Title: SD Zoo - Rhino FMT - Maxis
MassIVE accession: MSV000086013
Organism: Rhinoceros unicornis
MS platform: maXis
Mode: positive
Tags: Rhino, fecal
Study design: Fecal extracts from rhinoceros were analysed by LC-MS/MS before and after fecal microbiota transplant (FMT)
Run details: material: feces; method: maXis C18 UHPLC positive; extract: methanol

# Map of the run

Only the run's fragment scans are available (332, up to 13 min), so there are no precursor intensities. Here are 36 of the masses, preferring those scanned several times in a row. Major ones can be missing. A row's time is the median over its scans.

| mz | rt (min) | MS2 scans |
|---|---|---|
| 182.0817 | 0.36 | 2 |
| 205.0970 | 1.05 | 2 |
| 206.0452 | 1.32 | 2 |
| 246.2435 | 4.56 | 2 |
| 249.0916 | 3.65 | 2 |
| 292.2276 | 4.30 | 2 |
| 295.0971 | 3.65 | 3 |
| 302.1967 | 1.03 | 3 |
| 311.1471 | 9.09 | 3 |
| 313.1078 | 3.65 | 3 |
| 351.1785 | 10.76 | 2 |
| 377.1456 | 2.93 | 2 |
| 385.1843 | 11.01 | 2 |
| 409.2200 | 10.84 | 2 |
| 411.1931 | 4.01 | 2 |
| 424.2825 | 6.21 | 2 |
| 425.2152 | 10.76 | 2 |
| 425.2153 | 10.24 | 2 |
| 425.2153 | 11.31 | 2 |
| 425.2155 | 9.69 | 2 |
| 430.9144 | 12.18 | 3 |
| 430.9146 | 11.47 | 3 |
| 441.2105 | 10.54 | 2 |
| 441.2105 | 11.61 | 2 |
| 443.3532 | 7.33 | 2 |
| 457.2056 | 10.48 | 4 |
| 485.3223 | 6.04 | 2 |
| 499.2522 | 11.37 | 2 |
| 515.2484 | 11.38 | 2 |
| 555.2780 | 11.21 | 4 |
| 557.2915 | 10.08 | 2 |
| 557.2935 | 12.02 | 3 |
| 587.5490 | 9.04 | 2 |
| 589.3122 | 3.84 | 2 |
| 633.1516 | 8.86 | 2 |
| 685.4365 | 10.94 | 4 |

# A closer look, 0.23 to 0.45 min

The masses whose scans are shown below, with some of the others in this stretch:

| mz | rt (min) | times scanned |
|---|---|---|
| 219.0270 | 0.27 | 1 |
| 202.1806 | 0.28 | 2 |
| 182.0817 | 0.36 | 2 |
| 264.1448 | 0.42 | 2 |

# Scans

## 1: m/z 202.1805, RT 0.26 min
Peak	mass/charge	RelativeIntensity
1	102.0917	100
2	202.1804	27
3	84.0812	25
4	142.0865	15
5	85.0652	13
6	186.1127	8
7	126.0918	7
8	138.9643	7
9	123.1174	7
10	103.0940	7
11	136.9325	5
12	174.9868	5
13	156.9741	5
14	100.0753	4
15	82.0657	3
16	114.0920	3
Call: [M+H]+ of C11H23NO2. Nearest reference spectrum 4-Hydroxy-1-(2-hydroxyethyl)-2,2,6,6-tetramethylpiperidine, CC1(C)CC(O)CC(C)(C)N1CCO; the fit is partial, so an isomer is as likely.
Peak formulas, by exact mass: 84.0812 C5H10N+; 85.0652 C5H9O+; 102.0917 C5H12NO+; 123.1174 C9H15+; 202.1804 C11H24NO2+ precursor

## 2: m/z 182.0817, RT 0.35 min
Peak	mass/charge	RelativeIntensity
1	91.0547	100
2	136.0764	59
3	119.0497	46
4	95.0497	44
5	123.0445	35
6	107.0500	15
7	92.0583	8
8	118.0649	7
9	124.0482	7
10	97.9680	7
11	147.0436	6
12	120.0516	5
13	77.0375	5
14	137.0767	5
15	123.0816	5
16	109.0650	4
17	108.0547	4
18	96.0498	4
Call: Tyrosine, C9H11NO3, [M+H]+, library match (level 2). SMILES NC(Cc1ccc(O)cc1)C(=O)O.
Peak formulas, by exact mass: 91.0547 C7H7+ benzyl/tropylium; 95.0497 C6H7O+ (*c1ccc(O)cc1); 107.0500 C7H7O+ hydroxybenzyl; 109.0650 C7H9O+ (*Cc1ccc(O)cc1); 118.0649 C8H8N+; 119.0497 C8H7O+; 136.0764 C8H10NO+ tyrosine immonium; 147.0436 C9H7O2+

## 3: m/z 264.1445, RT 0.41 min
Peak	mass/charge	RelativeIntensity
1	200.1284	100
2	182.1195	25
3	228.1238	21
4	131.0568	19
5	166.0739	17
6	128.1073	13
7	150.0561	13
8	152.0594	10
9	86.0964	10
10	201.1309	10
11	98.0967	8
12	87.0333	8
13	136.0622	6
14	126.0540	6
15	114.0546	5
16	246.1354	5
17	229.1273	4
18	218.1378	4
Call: Ion C11H22NO6+, likely [M+H]+ of C11H21NO6; structure open. Class: Carboxylic acids and derivatives.
Peak formulas, by exact mass: 86.0964 C5H12N+; 98.0967 C6H12N+; 114.0546 C5H8NO2+; 128.1073 C7H14NO+; 136.0622 C4H10NO4+; 150.0561 C8H8NO2+; 182.1195 C10H16NO2+; 200.1284 C10H18NO3+; 218.1378 C10H20NO4+; 228.1238 C11H18NO4+; 246.1354 C11H20NO5+
Chance of each structure for C11H21NO6 [M+H]+: CC(C)CC(NCC(=O)C(O)C(O)CO)C(=O)O, p=19%; CC(C)CC(NCC1(O)OCC(O)C1O)C(=O)O (in silico), p=16%; not listed, p=65%

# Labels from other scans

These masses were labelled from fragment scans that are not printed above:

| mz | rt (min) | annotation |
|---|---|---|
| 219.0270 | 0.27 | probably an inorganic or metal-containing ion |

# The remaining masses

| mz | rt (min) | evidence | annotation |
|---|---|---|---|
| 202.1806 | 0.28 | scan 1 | tentatively 4-Hydroxy-1-(2-hydroxyethyl)-2,2,6,6-tetramethylpiperidine or an isomer, C11H23NO2 [M+H]+, usually a lab contaminant |
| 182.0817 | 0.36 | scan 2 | putatively Tyrosine, C9H11NO3 [M+H]+ |
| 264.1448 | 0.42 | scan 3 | probably C11H21NO6 [M+H]+ |